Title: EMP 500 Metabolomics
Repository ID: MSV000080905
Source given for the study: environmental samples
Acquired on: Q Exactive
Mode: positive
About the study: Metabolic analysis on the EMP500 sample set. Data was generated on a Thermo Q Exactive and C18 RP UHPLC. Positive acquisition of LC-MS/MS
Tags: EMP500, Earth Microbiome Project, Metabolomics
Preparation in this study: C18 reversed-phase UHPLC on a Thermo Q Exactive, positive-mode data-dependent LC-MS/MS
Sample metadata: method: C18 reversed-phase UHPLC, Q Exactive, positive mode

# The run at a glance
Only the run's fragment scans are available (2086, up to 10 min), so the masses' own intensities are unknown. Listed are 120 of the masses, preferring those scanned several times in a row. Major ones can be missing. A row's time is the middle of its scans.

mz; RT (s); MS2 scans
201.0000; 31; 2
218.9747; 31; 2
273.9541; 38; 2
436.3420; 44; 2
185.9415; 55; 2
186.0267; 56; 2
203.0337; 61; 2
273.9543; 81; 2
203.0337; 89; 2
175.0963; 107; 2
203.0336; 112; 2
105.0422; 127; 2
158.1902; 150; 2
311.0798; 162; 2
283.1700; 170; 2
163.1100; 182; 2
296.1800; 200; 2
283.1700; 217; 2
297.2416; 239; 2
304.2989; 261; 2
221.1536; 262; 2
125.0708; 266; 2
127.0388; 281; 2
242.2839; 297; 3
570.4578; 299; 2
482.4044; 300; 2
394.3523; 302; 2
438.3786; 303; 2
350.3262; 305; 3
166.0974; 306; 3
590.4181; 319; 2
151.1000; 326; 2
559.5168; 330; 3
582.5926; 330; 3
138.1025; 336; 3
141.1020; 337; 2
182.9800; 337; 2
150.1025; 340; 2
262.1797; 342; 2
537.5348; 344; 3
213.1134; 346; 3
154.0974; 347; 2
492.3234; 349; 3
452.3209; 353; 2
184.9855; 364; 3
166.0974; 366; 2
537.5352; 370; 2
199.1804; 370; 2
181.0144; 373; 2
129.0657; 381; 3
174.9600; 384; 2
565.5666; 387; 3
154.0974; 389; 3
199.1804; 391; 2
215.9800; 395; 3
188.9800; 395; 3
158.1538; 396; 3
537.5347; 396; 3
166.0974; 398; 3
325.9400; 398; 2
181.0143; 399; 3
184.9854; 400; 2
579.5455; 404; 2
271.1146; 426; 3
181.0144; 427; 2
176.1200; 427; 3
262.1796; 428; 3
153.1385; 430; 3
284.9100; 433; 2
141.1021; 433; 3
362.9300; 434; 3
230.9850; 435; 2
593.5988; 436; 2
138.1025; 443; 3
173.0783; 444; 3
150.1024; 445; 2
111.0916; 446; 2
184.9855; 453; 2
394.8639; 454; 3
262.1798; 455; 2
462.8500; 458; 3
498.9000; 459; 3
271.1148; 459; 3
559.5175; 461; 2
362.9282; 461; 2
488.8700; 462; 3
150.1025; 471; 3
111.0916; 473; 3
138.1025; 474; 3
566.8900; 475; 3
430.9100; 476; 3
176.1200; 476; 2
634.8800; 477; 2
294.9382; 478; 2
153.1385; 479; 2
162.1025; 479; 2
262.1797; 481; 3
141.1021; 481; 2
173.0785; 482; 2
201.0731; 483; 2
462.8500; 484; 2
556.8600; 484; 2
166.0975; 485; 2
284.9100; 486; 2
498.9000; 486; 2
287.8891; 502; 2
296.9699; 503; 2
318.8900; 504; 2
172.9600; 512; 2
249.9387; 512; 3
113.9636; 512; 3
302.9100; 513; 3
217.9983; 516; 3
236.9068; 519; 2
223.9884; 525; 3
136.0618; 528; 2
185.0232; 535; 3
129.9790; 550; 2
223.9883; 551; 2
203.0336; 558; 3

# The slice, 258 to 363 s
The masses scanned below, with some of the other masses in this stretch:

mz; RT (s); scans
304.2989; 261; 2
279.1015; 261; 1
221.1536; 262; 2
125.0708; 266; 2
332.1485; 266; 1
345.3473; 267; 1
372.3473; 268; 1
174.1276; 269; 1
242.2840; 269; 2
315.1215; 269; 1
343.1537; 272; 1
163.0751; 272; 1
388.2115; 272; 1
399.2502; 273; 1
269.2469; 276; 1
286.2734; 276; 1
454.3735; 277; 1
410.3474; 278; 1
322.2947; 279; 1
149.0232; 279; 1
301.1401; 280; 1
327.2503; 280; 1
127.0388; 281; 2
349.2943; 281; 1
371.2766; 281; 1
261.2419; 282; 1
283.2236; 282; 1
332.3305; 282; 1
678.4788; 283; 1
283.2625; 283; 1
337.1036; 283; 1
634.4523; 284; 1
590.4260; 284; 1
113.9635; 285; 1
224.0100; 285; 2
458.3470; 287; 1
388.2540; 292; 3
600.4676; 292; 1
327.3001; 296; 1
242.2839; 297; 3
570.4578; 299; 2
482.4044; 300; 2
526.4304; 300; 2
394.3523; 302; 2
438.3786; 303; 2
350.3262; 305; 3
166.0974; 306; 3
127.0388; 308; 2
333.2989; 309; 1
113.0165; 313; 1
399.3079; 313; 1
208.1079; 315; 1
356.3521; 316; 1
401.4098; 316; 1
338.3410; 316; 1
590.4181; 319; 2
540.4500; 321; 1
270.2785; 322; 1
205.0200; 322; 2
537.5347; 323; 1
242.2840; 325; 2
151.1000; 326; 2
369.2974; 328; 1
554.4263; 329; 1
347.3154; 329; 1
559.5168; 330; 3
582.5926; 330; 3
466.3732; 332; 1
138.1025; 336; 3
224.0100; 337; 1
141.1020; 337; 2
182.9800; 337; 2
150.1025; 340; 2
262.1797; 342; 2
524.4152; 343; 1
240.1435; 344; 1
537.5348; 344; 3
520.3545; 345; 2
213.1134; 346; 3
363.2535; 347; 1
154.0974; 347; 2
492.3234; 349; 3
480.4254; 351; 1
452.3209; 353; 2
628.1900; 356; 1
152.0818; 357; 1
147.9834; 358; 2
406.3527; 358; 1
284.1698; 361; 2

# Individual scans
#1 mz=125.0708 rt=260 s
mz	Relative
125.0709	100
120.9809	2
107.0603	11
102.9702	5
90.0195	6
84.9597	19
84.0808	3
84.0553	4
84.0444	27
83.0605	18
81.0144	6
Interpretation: Ion formula C6H9N2O+; adduct and structure open. Estimated probability 1.00.
Annotated peaks:
- 83.0605 = C4H7N2+ loss of C2H2O
- 84.0444 = C4H6NO+ loss of C2H3N
- 107.0603 = C6H7N2+ loss of H2O
- 125.0709 = C6H9N2O+ (precursor)

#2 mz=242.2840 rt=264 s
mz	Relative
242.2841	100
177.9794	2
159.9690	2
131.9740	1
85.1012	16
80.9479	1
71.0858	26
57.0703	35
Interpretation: Ion formula C16H36N+; adduct and structure open. Estimated probability 1.00. Class: Organonitrogen compounds.
Annotated peaks:
- 57.0703 = C4H9+ loss of C12H27N
- 71.0858 = C5H11+ loss of C11H25N
- 85.1012 = C6H13+ loss of C10H23N
- 242.2841 = C16H36N+ (precursor)

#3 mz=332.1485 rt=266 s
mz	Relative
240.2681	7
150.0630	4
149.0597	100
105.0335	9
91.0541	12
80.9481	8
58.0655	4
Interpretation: C18H22NO5+; most likely C18H18O5 as [M+NH4]+. No structure assigned. Estimated probability 0.98.
Candidates for C18H18O5 [M+NH4]+, with the chance of each:
- Diethylene glycol dibenzoate, O=C(OCCOCCOC(=O)c1ccccc1)c1ccccc1 0.32
- 2-phenyl-2-[(2-phenyl-1,3-dioxolan-2-yl)oxy]-1,3-dioxolane, c1ccc(C2(OC3(c4ccccc4)OCCO3)OCCO2)cc1 0.04
- not listed 0.64
Annotated peaks:
- 91.0541 = C7H7+
- 105.0335 = C7H5O+
- 149.0597 = C9H9O2+ loss of C9H13NO3

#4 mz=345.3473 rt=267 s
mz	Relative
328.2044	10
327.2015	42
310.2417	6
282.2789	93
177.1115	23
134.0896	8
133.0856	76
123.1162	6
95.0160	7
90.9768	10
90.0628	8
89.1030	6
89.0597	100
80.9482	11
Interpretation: Tentative composition C20H45N2O2+. This ion alone may not settle the call. Estimated probability 0.84.
Annotated peaks:
- 123.1162 = C9H15+
- 282.2789 = C18H36NO+

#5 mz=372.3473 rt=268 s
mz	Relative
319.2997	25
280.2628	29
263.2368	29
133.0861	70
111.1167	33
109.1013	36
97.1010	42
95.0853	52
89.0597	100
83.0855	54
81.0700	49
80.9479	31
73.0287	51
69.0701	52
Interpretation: Ion formula C22H46NO3+; adduct and structure open. Estimated probability 0.98.
Annotated peaks:
- 69.0701 = C5H9+
- 73.0287 = C3H5O2+
- 81.0700 = C6H9+
- 83.0855 = C6H11+
- 95.0853 = C7H11+
- 97.1010 = C7H13+
- 109.1013 = C8H13+
- 111.1167 = C8H15+
- 319.2997 = C22H39O+ loss of 2 H2O + NH3

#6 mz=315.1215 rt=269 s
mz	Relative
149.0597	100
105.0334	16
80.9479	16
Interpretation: Elutes with scan 3, and together they fit one molecule, C18H18O5, as [M+NH4]+ there and [M+H]+ here. [M+H]+ of C18H18O5; best candidate, uncertain: Diethylene glycol dibenzoate, O=C(OCCOCCOC(=O)c1ccccc1)c1ccccc1. Estimated probability 0.51.
Candidates for C18H18O5 [M+H]+, with the chance of each:
- Diethylene glycol dibenzoate, O=C(OCCOCCOC(=O)c1ccccc1)c1ccccc1 0.51
- not listed 0.49
Annotated peaks:
- 105.0334 = C7H5O+
- 149.0597 = C9H9O2+ loss of C9H10O3

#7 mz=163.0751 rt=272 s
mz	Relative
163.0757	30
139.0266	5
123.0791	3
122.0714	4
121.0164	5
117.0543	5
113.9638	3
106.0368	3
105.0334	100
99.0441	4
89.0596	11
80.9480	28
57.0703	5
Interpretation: Ion formula C10H11O2+; adduct and structure open. Possibly formed in the source. Estimated probability 0.96.
Annotated peaks:
- 99.0441 = C5H7O2+ loss of C5H4
- 105.0334 = C7H5O+ loss of C3H6O
- 163.0757 = C10H11O2+ (precursor)

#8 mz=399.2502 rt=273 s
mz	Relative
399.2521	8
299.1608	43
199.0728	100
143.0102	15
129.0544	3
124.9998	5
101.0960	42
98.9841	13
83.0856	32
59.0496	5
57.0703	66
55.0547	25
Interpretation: C18H39O7P, seen as [M+H]+; assigned to Tri(butoxyethyl)phosphate, CCCCOCCOP(=O)(OCCOCCCC)OCCOCCCC. Estimated probability 0.97. Class: Organic phosphoric acids and derivatives.
Candidates for C18H39O7P [M+H]+, with the chance of each:
- Tri(butoxyethyl)phosphate, CCCCOCCOP(=O)(OCCOCCCC)OCCOCCCC 0.97
- not listed 0.03
Annotated peaks:
- 55.0547 = C4H7+
- 57.0703 = C4H9+ (*CCCC)
- 59.0496 = C3H7O+
- 83.0856 = C6H11+
- 98.9841 = H4O4P+
- 101.0960 = C6H13O+ (*CCOCCCC)
- 124.9998 = C2H6O4P+
- 143.0102 = C2H8O5P+
- 199.0728 = C6H16O5P+
- 299.1608 = C12H28O6P+ (*OP(=O)(OCCOCCCC)OCCOCCCC)
- 399.2521 = C18H40O7P+ (precursor)

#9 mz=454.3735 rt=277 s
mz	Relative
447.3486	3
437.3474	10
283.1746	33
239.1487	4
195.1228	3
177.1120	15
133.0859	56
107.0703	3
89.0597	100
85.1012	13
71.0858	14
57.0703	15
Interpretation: [M+NH4]+ of C23H48O7; a weak lead is CCCCCCCCCCCOCCOCCOCCOCCOCCOCCO or something close to it. Estimated probability 0.67.
Annotated peaks:
- 57.0703 = C4H9+
- 71.0858 = C5H11+
- 85.1012 = C6H13+
- 89.0597 = C4H9O2+
- 133.0859 = C6H13O3+
- 177.1120 = C8H17O4+
- 239.1487 = C10H23O6+
- 283.1746 = C12H27O7+ loss of C11H25N
- 437.3474 = C23H49O7+ loss of NH3

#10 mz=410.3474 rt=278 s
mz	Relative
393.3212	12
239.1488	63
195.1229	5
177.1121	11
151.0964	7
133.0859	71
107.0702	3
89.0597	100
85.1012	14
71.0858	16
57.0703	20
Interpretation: [M+NH4]+ of C21H44O6; a weak lead is 2-[2-[2-[2-(2-undecoxyethoxy)ethoxy]ethoxy]ethoxy]ethanol, CCCCCCCCCCCOCCOCCOCCOCCOCCO or something close to it. Estimated probability 0.57. Class: Organooxygen compounds.
Annotated peaks:
- 57.0703 = C4H9+
- 71.0858 = C5H11+
- 85.1012 = C6H13+
- 151.0964 = C6H15O4+
- 195.1229 = C8H19O5+
- 239.1488 = C10H23O6+ loss of C11H25N
- 393.3212 = C21H45O6+ loss of NH3

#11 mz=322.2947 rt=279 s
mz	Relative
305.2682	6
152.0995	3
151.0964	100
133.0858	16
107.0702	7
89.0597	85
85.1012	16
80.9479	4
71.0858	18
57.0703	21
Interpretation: Likely 2-[2-(2-undecoxyethoxy)ethoxy]ethanol, CCCCCCCCCCCOCCOCCOCCO or a close isomer (C17H36O4, [M+NH4]+). Estimated probability 0.72. Class: Organooxygen compounds.
Annotated peaks:
- 57.0703 = C4H9+
- 71.0858 = C5H11+
- 85.1012 = C6H13+
- 107.0702 = C4H11O3+
- 151.0964 = C6H15O4+ loss of C11H25N
- 305.2682 = C17H37O4+ loss of NH3

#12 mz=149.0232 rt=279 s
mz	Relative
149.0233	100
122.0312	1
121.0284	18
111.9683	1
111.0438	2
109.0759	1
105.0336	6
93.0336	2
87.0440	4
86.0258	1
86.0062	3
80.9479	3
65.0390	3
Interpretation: Ion formula C8H5O3+; adduct and structure open. A better scan would help confirm this. Estimated probability 0.97.
Annotated peaks:
- 65.0390 = C5H5+ loss of C3O3
- 93.0336 = C6H5O+ loss of C2O2
- 105.0336 = C7H5O+ loss of CO2
- 121.0284 = C7H5O2+ loss of CO
- 149.0233 = C8H5O3+ (precursor)

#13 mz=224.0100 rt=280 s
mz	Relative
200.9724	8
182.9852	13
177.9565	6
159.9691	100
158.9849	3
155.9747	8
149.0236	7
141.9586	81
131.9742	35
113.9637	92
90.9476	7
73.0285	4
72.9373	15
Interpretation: Reads as inorganic or metal-containing ion. Estimated probability 0.80.

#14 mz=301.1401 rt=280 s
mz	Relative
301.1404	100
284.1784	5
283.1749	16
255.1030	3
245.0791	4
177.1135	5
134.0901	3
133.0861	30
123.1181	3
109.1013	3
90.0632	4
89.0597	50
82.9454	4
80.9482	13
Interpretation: Tentative composition C16H22NaO4+. A better scan would help confirm this. Estimated probability 0.81.
Annotated peaks:
- 109.1013 = C8H13+ loss of C8H9NaO4
- 245.0791 = C12H14NaO4+ loss of C4H8
- 301.1404 = C16H22NaO4+ (precursor)

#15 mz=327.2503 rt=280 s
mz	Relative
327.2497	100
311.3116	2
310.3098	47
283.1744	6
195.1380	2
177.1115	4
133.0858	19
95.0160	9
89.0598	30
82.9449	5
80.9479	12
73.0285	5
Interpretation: Appears at about the same time as scan 11, and together they fit one molecule, C17H36O4, as [M+NH4]+ there and [M+Na]+ here. So this ion is probably C17H36NaO4+.

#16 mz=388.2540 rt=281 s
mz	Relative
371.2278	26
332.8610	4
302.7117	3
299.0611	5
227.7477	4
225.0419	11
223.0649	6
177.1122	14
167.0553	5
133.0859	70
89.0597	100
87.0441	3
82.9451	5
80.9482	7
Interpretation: Likely Octaethylene glycol, OCCOCCOCCOCCOCCOCCOCCOCCO (C16H34O9, [M+NH4]+). Estimated probability 0.88. Class: Organooxygen compounds.
Candidates for C16H34O9 [M+NH4]+, with the chance of each:
- Octaethylene glycol, OCCOCCOCCOCCOCCOCCOCCOCCO 0.88
- not listed 0.12
Annotated peaks:
- 89.0597 = C4H9O2+ (*CCOCCO)
- 133.0859 = C6H13O3+ (*CCOCCOCCO)
- 167.0553 = C5H11O6+
- 177.1122 = C8H17O4+ (*CCOCCOCCOCCO)
- 371.2278 = C16H35O9+ loss of NH3

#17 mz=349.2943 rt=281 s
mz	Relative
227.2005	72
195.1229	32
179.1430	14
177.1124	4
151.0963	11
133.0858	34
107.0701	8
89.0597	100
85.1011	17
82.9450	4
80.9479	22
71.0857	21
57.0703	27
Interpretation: [M+H]+ of C19H40O5; a weak lead is 2-[2-[2-(2-undecoxyethoxy)ethoxy]ethoxy]ethanol, CCCCCCCCCCCOCCOCCOCCOCCO or something close to it. Estimated probability 0.69. Class: Organooxygen compounds.
Annotated peaks:
- 57.0703 = C4H9+
- 71.0857 = C5H11+
- 85.1011 = C6H13+
- 107.0701 = C4H11O3+
- 151.0963 = C6H15O4+ loss of C13H26O
- 179.1430 = C12H19O+
- 195.1229 = C8H19O5+ loss of C11H22

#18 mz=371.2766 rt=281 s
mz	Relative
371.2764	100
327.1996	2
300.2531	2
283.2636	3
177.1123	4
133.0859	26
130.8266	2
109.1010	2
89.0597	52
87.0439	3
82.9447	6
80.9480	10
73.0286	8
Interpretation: Elutes with scan 17, and together they fit one molecule, C19H40O5, as [M+H]+ there and [M+Na]+ here. The ion is then C19H40NaO5+.
Annotated peaks:
- 73.0286 = C3H5O2+
- 87.0439 = C4H7O2+
- 283.2636 = C18H35O2+
- 371.2764 = C19H40NaO5+ (precursor)

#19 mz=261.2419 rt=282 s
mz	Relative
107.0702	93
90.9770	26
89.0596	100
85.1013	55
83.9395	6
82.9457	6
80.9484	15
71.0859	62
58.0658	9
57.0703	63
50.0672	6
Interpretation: Likely 2-(2-undecoxyethoxy)ethanol, CCCCCCCCCCCOCCOCCO or a close isomer (C15H32O3, [M+H]+). Estimated probability 0.74. Class: Organooxygen compounds.
Annotated peaks:
- 57.0703 = C4H9+
- 71.0859 = C5H11+ loss of C10H22O3
- 85.1013 = C6H13+ loss of C9H20O3
- 107.0702 = C4H11O3+ loss of C11H22

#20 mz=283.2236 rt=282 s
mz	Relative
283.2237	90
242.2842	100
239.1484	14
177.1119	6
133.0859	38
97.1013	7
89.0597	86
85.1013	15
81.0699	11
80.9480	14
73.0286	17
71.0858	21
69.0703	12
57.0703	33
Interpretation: Appears at about the same time as scan 19, and the two masses fit one molecule, C15H32O3, as [M+H]+ there and [M+Na]+ here. That would make the ion C15H32NaO3+.
Candidates for C15H32O3 [M+Na]+, with the chance of each:
- 2-(2-undecoxyethoxy)ethanol, CCCCCCCCCCCOCCOCCO 0.09
- not listed 0.91
Annotated peaks:
- 57.0703 = C4H9+
- 69.0703 = C5H9+
- 71.0858 = C5H11+
- 73.0286 = C3H5O2+
- 81.0699 = C6H9+
- 85.1013 = C6H13+ loss of C9H19NaO3
- 97.1013 = C7H13+
- 283.2237 = C15H32NaO3+ (precursor)

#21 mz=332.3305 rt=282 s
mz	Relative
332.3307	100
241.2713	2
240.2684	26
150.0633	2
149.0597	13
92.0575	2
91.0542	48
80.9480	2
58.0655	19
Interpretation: Likely Benzyl-dimethyl-tetradecylammonium, CCCCCCCCCCCCCC[N+](C)(C)Cc1ccccc1 or a close isomer (C23H42N, [M]+). Estimated probability 0.86. Class: Benzene and substituted derivatives.
Annotated peaks:
- 58.0655 = C3H8N+
- 91.0542 = C7H7+
- 240.2684 = C16H34N+ loss of C7H8
- 332.3307 = C23H42N+ (precursor)

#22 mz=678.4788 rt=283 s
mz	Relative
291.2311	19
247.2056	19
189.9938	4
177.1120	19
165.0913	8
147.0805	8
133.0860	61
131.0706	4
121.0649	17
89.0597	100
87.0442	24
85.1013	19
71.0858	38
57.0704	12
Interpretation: C35H68NO11+; most likely C35H64O11 as [M+NH4]+. No structure assigned. Estimated probability 0.99. Class: Phenol ethers.
Candidates for C35H64O11 [M+NH4]+, with the chance of each:
- CCCCCCCCCc1ccc(OCCOCCOCCOCCOCCOCCOCCOCCOCCOCCO)cc1 0.29
- CCCCCCC(C)(C)c1ccc(OCCOCCOCCOCCOCCOCCOCCOCCOCCOCCO)cc1 0.14
- CC(C)C(C)CC(C)(C)c1ccc(OCCOCCOCCOCCOCCOCCOCCOCCOCCOCCO)cc1 0.06
- CC(C)CCCCCCc1ccc(OCCOCCOCCOCCOCCOCCOCCOCCOCCOCCO)cc1 0.03
- not listed 0.48
Annotated peaks:
- 57.0704 = C4H9+
- 71.0858 = C5H11+
- 85.1013 = C6H13+
- 87.0442 = C4H7O2+
- 89.0597 = C4H9O2+
- 121.0649 = C8H9O+
- 131.0706 = C6H11O3+
- 133.0860 = C6H13O3+
- 147.0805 = C10H11O+
- 165.0913 = C10H13O2+
- 177.1120 = C8H17O4+
- 247.2056 = C17H27O+
- 291.2311 = C19H31O2+

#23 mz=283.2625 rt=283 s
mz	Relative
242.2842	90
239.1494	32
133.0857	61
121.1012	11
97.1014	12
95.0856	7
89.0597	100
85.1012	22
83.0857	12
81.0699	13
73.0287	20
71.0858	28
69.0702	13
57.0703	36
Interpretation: Tentative composition C18H35O2+. Estimated probability 0.69.
Annotated peaks:
- 57.0703 = C4H9+
- 69.0702 = C5H9+
- 71.0858 = C5H11+
- 73.0287 = C3H5O2+
- 81.0699 = C6H9+
- 83.0857 = C6H11+
- 85.1012 = C6H13+ loss of C12H22O2
- 95.0856 = C7H11+ loss of C11H24O2
- 97.1014 = C7H13+ loss of C11H22O2
- 121.1012 = C9H13+

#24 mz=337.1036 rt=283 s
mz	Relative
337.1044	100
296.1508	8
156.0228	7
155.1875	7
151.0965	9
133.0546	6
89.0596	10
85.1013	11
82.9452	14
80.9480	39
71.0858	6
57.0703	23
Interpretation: Tentative composition C18H18NaO5+.

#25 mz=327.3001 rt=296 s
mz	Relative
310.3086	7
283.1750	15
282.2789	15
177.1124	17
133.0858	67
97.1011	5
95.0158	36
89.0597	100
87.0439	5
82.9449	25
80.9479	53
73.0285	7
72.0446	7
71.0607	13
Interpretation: Tentative composition C19H39N2O2+. Some main peaks are unassigned, so the spectrum may be mixed.

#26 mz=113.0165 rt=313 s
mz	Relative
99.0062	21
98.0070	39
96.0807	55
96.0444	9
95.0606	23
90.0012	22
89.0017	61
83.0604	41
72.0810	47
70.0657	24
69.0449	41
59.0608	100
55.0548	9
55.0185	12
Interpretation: No confident formula. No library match.

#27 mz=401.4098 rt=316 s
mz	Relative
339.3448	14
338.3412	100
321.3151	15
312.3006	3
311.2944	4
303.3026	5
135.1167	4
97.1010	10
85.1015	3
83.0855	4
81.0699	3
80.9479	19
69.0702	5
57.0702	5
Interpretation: Small ions: 97.1010 C7H13+, 69.0702 C5H9+, 57.0702 C4H9+. Candidate ion formulas, none certain: C24H53N2O2+ 0.14. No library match.

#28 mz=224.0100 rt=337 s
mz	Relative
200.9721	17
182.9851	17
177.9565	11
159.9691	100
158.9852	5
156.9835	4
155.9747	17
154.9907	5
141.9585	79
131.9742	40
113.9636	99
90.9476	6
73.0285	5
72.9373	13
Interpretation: Reads as inorganic or metal-containing ion. Estimated probability 0.80.

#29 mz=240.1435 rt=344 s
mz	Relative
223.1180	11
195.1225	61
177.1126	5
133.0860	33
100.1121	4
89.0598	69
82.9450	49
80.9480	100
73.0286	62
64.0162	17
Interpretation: Ion formula C9H22NO6+; adduct and structure open. Estimated probability 1.00.
Annotated peaks:
- 73.0286 = C3H5O2+
- 89.0598 = C4H9O2+ loss of C5H13NO4
- 133.0860 = C6H13O3+ loss of C3H9NO3
- 177.1126 = C8H17O4+ loss of CH5NO2
- 195.1225 = C8H19O5+ loss of CH3NO
- 223.1180 = C9H19O6+ loss of NH3

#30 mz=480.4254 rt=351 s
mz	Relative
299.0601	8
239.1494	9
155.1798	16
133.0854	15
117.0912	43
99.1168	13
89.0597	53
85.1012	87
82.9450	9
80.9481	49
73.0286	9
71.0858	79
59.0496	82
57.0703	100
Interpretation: C26H58NO6+; most likely C26H54O6 as [M+NH4]+. No structure assigned. Estimated probability 0.86.
Candidates for C26H54O6 [M+NH4]+, with the chance of each:
- CCCCCCCCCCCCOCC(C)OCC(C)OCC(C)OCC(C)OCCO (in silico) 0.06
- CCCCCCCCCCCOCC(C)OCC(C)OCC(C)OCC(C)OCC(C)O (in silico) 0.05
- not listed 0.89
Annotated peaks:
- 57.0703 = C4H9+
- 59.0496 = C3H7O+
- 71.0858 = C5H11+
- 73.0286 = C3H5O2+
- 85.1012 = C6H13+
- 99.1168 = C7H15+
- 117.0912 = C6H13O2+
- 155.1798 = C11H23+
- 239.1494 = C10H23O6+

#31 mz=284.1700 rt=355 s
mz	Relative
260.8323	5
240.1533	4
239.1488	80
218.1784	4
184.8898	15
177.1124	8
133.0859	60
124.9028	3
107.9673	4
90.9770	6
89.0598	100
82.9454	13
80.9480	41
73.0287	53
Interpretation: C11H26NO7+; most likely C11H22O7 as [M+NH4]+. No structure assigned. Estimated probability 0.89. Class: Carboxylic acids and derivatives.
Candidates for C11H22O7 [M+NH4]+, with the chance of each:
- O=COCCOCCOCCOCCOCCO (in silico) 0.18
- not listed 0.82
Annotated peaks:
- 73.0287 = C3H5O2+
- 89.0598 = C4H9O2+ loss of C7H17NO5
- 133.0859 = C6H13O3+ loss of C5H13NO4
- 177.1124 = C8H17O4+ loss of C3H9NO3
- 239.1488 = C10H23O6+ loss of CH3NO

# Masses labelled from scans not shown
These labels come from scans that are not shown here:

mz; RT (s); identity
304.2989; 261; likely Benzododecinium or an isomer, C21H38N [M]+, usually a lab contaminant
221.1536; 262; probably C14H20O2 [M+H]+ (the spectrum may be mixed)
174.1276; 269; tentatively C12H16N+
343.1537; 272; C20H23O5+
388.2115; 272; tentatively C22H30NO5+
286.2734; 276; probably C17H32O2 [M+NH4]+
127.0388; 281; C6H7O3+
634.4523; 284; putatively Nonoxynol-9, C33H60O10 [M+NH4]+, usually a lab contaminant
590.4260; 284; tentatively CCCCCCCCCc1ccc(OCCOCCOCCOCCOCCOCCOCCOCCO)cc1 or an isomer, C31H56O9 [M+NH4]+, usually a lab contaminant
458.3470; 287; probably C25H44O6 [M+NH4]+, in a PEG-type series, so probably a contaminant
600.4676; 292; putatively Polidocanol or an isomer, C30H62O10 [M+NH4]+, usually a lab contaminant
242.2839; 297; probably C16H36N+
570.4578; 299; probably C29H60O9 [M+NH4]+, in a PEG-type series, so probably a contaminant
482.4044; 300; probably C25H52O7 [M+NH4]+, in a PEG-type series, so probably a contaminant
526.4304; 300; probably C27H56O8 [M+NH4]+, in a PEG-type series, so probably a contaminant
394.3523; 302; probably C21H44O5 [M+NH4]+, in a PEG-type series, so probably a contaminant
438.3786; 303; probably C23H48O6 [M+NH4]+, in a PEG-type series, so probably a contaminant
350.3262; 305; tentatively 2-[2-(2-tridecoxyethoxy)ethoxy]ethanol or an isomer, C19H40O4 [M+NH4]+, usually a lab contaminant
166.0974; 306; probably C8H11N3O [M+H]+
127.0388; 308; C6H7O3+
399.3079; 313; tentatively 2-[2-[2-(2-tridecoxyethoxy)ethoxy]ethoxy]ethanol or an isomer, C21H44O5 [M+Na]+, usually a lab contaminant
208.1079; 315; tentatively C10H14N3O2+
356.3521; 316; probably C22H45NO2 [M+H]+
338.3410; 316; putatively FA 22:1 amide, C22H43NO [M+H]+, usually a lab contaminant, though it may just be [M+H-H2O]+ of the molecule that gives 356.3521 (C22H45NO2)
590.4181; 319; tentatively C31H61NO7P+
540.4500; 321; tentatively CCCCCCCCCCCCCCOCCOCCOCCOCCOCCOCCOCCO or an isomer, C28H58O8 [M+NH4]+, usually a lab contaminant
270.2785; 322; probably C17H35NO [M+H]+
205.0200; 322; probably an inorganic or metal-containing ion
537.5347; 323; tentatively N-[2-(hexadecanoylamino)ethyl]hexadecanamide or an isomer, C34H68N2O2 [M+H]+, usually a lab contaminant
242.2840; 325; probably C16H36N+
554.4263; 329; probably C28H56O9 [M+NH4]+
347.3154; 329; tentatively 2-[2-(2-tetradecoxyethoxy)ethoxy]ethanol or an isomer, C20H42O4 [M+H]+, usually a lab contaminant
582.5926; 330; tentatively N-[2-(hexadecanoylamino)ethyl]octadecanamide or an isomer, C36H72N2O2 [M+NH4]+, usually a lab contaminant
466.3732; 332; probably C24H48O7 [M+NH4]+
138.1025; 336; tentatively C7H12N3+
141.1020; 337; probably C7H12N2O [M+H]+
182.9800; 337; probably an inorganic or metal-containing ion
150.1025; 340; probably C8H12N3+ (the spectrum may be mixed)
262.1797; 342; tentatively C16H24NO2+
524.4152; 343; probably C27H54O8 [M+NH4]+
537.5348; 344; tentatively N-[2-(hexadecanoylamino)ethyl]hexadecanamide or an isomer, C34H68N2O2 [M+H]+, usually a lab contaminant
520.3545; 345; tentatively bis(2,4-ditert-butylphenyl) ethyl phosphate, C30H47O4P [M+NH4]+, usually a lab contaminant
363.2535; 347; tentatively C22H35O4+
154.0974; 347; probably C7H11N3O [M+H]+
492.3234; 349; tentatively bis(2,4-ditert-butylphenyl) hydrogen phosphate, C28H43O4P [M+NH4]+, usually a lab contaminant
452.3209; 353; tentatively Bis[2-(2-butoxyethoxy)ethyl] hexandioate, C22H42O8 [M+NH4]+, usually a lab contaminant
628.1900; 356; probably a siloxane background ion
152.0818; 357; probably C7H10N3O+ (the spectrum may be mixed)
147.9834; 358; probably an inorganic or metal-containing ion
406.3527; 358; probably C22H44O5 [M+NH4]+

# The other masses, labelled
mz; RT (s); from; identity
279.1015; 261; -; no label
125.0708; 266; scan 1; C6H9N2O+
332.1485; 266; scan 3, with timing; probably [M+NH4]+ of the molecule that gives 315.1215 (tentatively Diethylene glycol dibenzoate), usually a lab contaminant
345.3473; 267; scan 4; tentatively C20H45N2O2+
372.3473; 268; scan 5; C22H46NO3+
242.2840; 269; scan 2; C16H36N+
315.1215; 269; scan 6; tentatively Diethylene glycol dibenzoate, C18H18O5 [M+H]+, usually a lab contaminant
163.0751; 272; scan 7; C10H11O2+
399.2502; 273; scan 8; Tri(butoxyethyl)phosphate, C18H39O7P [M+H]+, usually a lab contaminant
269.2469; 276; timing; probably [M+H]+ of the molecule that gives 286.2734 (C17H32O2)
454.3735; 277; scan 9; tentatively CCCCCCCCCCCOCCOCCOCCOCCOCCOCCO or an isomer, C23H48O7 [M+NH4]+, usually a lab contaminant
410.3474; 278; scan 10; tentatively 2-[2-[2-[2-(2-undecoxyethoxy)ethoxy]ethoxy]ethoxy]ethanol or an isomer, C21H44O6 [M+NH4]+, usually a lab contaminant
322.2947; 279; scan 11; likely 2-[2-(2-undecoxyethoxy)ethoxy]ethanol or an isomer, C17H36O4 [M+NH4]+, usually a lab contaminant
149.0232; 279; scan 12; probably C8H5O3+
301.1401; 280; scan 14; tentatively C16H22NaO4+
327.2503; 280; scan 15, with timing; probably [M+Na]+ of the molecule that gives 322.2947 (likely 2-[2-(2-undecoxyethoxy)ethoxy]ethanol or an isomer), usually a lab contaminant
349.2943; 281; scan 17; tentatively 2-[2-[2-(2-undecoxyethoxy)ethoxy]ethoxy]ethanol or an isomer, C19H40O5 [M+H]+, usually a lab contaminant
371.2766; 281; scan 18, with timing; probably [M+Na]+ of the molecule that gives 349.2943 (C19H40O5), usually a lab contaminant
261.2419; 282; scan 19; likely 2-(2-undecoxyethoxy)ethanol or an isomer, C15H32O3 [M+H]+, usually a lab contaminant
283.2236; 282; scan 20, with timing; probably [M+Na]+ of the molecule that gives 261.2419 (likely 2-(2-undecoxyethoxy)ethanol or an isomer), usually a lab contaminant
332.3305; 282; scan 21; likely Benzyl-dimethyl-tetradecylammonium or an isomer, C23H42N [M]+, usually a lab contaminant
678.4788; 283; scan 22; probably C35H64O11 [M+NH4]+, in a PEG-type series, so probably a contaminant
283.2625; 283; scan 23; tentatively C18H35O2+
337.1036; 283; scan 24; tentatively C18H18NaO5+
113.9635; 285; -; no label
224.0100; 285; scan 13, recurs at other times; probably an inorganic or metal-containing ion (perhaps background, or a peak's tail)
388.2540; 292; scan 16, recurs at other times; likely Octaethylene glycol, C16H34O9 [M+NH4]+, usually a lab contaminant (perhaps background, or a peak's tail)
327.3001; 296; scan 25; tentatively C19H39N2O2+ (the spectrum may be mixed)
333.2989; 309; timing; probably [M+H]+ of the molecule that gives 350.3262 (tentatively 2-[2-(2-tridecoxyethoxy)ethoxy]ethanol or an isomer), usually a lab contaminant
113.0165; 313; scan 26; no label
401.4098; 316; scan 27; no label
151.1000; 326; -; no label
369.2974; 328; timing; probably [M+Na]+ of the molecule that gives 347.3154 (tentatively 2-[2-(2-tetradecoxyethoxy)ethoxy]ethanol or an isomer), usually a lab contaminant
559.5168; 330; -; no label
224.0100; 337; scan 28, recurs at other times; probably an inorganic or metal-containing ion (perhaps background, or a peak's tail)
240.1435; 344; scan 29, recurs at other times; C9H22NO6+ (perhaps background, or a peak's tail)
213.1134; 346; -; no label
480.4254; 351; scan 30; probably C26H54O6 [M+NH4]+
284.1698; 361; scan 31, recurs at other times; probably C11H22O7 [M+NH4]+ (perhaps background, or a peak's tail)

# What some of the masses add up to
- At 269 s, 2 masses probably come from one molecule, tentatively Diethylene glycol dibenzoate (C18H18O5), usually a lab contaminant: 315.1215 [M+H]+ and 332.1485 [M+NH4]+.
- At 276 s, 2 masses probably come from one molecule, C17H32O2: 286.2734 [M+NH4]+ and 269.2469 [M+H]+.
- At 279 s, 2 masses probably come from one molecule, likely 2-[2-(2-undecoxyethoxy)ethoxy]ethanol or an isomer (C17H36O4), usually a lab contaminant: 322.2947 [M+NH4]+ and 327.2503 [M+Na]+.
- At 281 s, 2 masses probably come from one molecule, tentatively 2-[2-[2-(2-undecoxyethoxy)ethoxy]ethoxy]ethanol or an isomer (C19H40O5), usually a lab contaminant: 349.2943 [M+H]+ and 371.2766 [M+Na]+.
- At 282 s, 2 masses probably come from one molecule, likely 2-(2-undecoxyethoxy)ethanol or an isomer (C15H32O3), usually a lab contaminant: 261.2419 [M+H]+ and 283.2236 [M+Na]+.
- At 305 s, 2 masses probably come from one molecule, tentatively 2-[2-(2-tridecoxyethoxy)ethoxy]ethanol or an isomer (C19H40O4), usually a lab contaminant: 350.3262 [M+NH4]+ and 333.2989 [M+H]+.
- At 329 s, 2 masses probably come from one molecule, tentatively 2-[2-(2-tetradecoxyethoxy)ethoxy]ethanol or an isomer (C20H42O4), usually a lab contaminant: 347.3154 [M+H]+ and 369.2974 [M+Na]+.